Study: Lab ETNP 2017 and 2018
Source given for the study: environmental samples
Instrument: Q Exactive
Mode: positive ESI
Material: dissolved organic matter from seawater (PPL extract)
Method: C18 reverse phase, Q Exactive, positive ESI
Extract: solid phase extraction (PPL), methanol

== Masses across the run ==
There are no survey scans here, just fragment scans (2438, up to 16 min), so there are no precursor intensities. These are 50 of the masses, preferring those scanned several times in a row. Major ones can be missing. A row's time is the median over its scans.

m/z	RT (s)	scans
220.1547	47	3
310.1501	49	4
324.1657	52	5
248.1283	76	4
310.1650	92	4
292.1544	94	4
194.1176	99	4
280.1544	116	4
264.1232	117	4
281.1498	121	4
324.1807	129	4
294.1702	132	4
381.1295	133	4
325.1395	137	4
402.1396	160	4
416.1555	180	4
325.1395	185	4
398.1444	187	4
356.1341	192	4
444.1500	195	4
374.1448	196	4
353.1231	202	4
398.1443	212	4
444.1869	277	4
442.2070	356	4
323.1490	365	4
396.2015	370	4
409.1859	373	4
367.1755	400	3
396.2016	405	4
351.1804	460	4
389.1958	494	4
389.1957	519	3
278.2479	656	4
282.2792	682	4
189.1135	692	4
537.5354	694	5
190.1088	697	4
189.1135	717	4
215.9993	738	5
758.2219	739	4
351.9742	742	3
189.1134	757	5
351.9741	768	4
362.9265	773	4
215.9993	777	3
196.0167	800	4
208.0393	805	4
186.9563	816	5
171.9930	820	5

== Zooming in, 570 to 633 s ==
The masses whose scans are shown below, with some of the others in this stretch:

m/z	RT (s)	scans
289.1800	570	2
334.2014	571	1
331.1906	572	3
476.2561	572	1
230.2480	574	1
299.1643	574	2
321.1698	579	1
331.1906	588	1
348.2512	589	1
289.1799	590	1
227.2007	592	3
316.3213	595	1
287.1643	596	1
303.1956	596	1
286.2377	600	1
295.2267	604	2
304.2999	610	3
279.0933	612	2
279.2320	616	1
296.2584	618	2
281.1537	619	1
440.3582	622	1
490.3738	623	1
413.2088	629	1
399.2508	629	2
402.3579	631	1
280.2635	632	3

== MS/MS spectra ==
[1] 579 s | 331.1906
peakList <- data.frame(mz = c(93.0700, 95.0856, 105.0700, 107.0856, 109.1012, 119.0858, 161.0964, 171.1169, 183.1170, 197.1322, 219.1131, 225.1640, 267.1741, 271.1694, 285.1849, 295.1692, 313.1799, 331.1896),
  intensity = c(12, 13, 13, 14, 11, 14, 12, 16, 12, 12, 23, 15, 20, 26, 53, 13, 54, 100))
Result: The ion is C20H27O4+.
Peaks: 331.1896: precursor; 313.1799: C20H25O3+ (loss of H2O); 295.1692: C20H23O2+ (loss of 2 H2O); 285.1849: C19H25O2+ (loss of CH2O2); 271.1694: C18H23O2+ (loss of C2H4O2); 267.1741: C19H23O+ (loss of CH2O2 + H2O); 225.1640: C17H21+; 197.1322: C15H17+; 183.1170: C14H15+; 171.1169: C13H15+; 161.0964: C11H13O+; 119.0858: C9H11+; 109.1012: C8H13+; 107.0856: C8H11+; 105.0700: C8H9+; 95.0856: C7H11+; 93.0700: C7H9+

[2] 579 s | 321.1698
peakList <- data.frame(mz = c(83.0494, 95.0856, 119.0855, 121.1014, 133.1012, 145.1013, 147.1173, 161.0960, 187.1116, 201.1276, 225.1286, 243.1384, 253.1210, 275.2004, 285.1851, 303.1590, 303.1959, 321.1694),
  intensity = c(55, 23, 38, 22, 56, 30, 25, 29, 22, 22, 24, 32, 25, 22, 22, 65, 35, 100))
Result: C18H25O5+; most likely C18H24O5 as [M+H]+. No structure assigned.
Peaks: 321.1694: precursor; 303.1590: C18H23O4+ (loss of H2O); 243.1384: C16H19O2+ (loss of C2H6O3); 201.1276: C14H17O+; 187.1116: C13H15O+; 161.0960: C11H13O+; 147.1173: C11H15+; 145.1013: C11H13+; 133.1012: C10H13+; 121.1014: C9H13+; 119.0855: C9H11+; 95.0856: C7H11+; 83.0494: C5H7O+

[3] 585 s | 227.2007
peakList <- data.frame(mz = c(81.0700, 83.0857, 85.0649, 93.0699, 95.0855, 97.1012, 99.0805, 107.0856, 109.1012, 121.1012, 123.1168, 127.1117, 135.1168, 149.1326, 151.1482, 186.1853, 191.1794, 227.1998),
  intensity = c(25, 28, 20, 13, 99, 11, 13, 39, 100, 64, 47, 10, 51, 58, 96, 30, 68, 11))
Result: The ion is C14H27O2+.
Peaks: 227.1998: precursor; 191.1794: C14H23+ (loss of 2 H2O); 151.1482: C11H19+ (loss of C3H8O2); 149.1326: C11H17+; 127.1117: C8H15O+; 123.1168: C9H15+; 121.1012: C9H13+; 109.1012: C8H13+; 107.0856: C8H11+; 99.0805: C6H11O+; 97.1012: C7H13+; 95.0855: C7H11+; 93.0699: C7H9+; 85.0649: C5H9O+; 83.0857: C6H11+; 81.0700: C6H9+

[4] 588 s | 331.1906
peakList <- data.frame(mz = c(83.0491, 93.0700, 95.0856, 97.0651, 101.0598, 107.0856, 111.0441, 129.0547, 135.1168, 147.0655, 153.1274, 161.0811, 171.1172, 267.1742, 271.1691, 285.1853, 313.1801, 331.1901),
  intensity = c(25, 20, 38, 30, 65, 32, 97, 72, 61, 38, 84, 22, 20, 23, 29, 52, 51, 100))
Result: The ion is C20H27O4+.
Peaks: 331.1901: precursor; 313.1801: C20H25O3+ (loss of H2O); 285.1853: C19H25O2+ (loss of CH2O2); 271.1691: C18H23O2+ (loss of C2H4O2); 267.1742: C19H23O+ (loss of CH2O2 + H2O); 171.1172: C13H15+; 161.0811: C7H13O4+; 153.1274: C10H17O+; 147.0655: C6H11O4+; 135.1168: C10H15+; 129.0547: C6H9O3+; 111.0441: C6H7O2+; 107.0856: C8H11+; 101.0598: C5H9O2+; 97.0651: C6H9O+; 95.0856: C7H11+; 93.0700: C7H9+; 83.0491: C5H7O+

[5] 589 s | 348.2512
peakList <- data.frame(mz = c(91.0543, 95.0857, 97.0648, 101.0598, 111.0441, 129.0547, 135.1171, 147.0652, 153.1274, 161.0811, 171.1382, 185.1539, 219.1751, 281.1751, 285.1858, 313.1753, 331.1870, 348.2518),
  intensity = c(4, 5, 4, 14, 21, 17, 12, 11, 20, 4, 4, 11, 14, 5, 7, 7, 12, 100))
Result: Best ion formula, uncertain: C19H35NNaO3+. Another ion of the same compound would help confirm this.
Peaks: 348.2518: precursor; 219.1751: C15H23O+; 185.1539: C11H21O2+; 171.1382: C10H19O2+; 153.1274: C10H17O+; 135.1171: C10H15+; 129.0547: C6H9O3+; 111.0441: C6H7O2+; 101.0598: C5H9O2+; 97.0648: C6H9O+; 95.0857: C7H11+; 91.0543: C7H7+

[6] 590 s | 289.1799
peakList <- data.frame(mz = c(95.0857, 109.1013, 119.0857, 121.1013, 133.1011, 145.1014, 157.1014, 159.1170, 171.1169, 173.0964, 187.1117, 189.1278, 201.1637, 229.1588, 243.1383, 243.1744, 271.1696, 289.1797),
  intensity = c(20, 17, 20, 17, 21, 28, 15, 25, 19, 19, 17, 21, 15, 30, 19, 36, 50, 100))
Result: The ion is C18H25O3+.
Peaks: 289.1797: precursor; 271.1696: C18H23O2+ (loss of H2O); 243.1744: C17H23O+ (loss of CH2O2); 243.1383: C16H19O2+ (loss of C2H6O); 229.1588: C16H21O+ (loss of C2H4O2); 201.1637: C15H21+ (loss of C3H4O3); 189.1278: C13H17O+; 187.1117: C13H15O+; 173.0964: C12H13O+; 171.1169: C13H15+; 159.1170: C12H15+; 157.1014: C12H13+; 145.1014: C11H13+; 133.1011: C10H13+; 121.1013: C9H13+; 119.0857: C9H11+; 109.1013: C8H13+; 95.0857: C7H11+

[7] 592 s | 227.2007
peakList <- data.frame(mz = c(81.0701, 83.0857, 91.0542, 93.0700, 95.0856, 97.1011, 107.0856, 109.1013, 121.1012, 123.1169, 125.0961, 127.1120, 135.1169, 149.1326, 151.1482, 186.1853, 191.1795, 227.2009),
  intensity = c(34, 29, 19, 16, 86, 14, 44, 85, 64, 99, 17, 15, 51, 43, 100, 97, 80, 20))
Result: C14H27O2+; most likely C14H26O2 as [M+H]+. No structure assigned.
Peaks: 227.2009: precursor; 191.1795: C14H23+ (loss of 2 H2O); 151.1482: C11H19+ (loss of C3H8O2); 149.1326: C11H17+; 127.1120: C8H15O+; 125.0961: C8H13O+; 123.1169: C9H15+; 121.1012: C9H13+; 109.1013: C8H13+; 107.0856: C8H11+; 97.1011: C7H13+; 95.0856: C7H11+; 93.0700: C7H9+; 91.0542: C7H7+; 83.0857: C6H11+; 81.0701: C6H9+

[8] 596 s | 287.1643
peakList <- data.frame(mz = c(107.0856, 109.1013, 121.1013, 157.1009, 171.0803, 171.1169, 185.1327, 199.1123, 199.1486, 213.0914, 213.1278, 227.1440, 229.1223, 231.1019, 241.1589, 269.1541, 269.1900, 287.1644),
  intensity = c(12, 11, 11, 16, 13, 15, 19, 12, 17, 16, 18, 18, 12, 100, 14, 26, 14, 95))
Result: The ion is C18H23O3+.
Peaks: 287.1644: precursor; 269.1541: C18H21O2+ (loss of H2O); 241.1589: C17H21O+ (loss of CH2O2); 231.1019: C14H15O3+ (loss of C4H8); 229.1223: C15H17O2+ (loss of C3H6O); 227.1440: C16H19O+ (loss of C2H4O2); 213.1278: C15H17O+ (loss of C3H6O2); 213.0914: C14H13O2+ (loss of C4H10O); 199.1486: C15H19+ (loss of C3H4O3); 199.1123: C14H15O+ (loss of C4H8O2); 185.1327: C14H17+; 171.1169: C13H15+; 171.0803: C12H11O+; 157.1009: C12H13+; 121.1013: C9H13+; 109.1013: C8H13+; 107.0856: C8H11+

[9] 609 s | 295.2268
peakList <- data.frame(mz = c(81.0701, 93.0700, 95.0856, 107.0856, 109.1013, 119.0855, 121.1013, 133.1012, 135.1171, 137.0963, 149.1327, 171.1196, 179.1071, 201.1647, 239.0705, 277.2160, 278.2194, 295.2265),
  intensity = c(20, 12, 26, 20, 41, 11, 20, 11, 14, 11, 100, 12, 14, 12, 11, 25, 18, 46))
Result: The ion is C18H31O3+.
Peaks: 295.2265: precursor; 277.2160: C18H29O2+ (loss of H2O); 201.1647: C15H21+; 179.1071: C11H15O2+; 149.1327: C11H17+; 137.0963: C9H13O+; 135.1171: C10H15+; 133.1012: C10H13+; 121.1013: C9H13+; 119.0855: C9H11+; 109.1013: C8H13+; 107.0856: C8H11+; 95.0856: C7H11+; 93.0700: C7H9+; 81.0701: C6H9+

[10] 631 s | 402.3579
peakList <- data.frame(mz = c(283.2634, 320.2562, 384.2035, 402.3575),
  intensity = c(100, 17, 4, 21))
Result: Tentatively 2-hexadecanoyloxyethyl-bis(2-hydroxyethyl)-methylazanium, CCCCCCCCCCCCCCCC(=O)OCC[N+](C)(CCO)CCO or a related isomer (C23H48NO4, [M]+).
Peaks: 402.3575: precursor; 283.2634: C18H35O2+

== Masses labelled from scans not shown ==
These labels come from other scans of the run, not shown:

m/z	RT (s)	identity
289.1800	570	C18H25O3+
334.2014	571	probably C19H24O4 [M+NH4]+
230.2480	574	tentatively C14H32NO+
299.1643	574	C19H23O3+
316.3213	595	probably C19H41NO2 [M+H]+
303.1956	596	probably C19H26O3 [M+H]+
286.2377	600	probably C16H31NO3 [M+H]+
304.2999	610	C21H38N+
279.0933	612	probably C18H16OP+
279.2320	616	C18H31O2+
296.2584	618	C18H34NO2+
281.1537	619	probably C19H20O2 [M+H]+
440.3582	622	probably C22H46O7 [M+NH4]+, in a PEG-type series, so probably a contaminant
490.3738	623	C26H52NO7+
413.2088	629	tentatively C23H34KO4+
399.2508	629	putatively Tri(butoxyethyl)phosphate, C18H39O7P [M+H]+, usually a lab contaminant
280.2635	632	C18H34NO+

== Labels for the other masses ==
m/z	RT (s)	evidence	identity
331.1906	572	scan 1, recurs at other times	C20H27O4+ (perhaps background, or a peak's tail)
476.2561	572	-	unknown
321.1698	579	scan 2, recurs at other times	probably C18H24O5 [M+H]+ (perhaps background, or a peak's tail)
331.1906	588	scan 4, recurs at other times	C20H27O4+ (perhaps background, or a peak's tail)
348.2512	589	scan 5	tentatively C19H35NNaO3+
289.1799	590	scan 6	C18H25O3+
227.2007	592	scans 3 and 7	probably C14H26O2 [M+H]+
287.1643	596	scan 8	C18H23O3+
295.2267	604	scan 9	C18H31O3+
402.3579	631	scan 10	tentatively 2-hexadecanoyloxyethyl-bis(2-hydroxyethyl)-methylazanium or an isomer, C23H48NO4 [M]+, usually a lab contaminant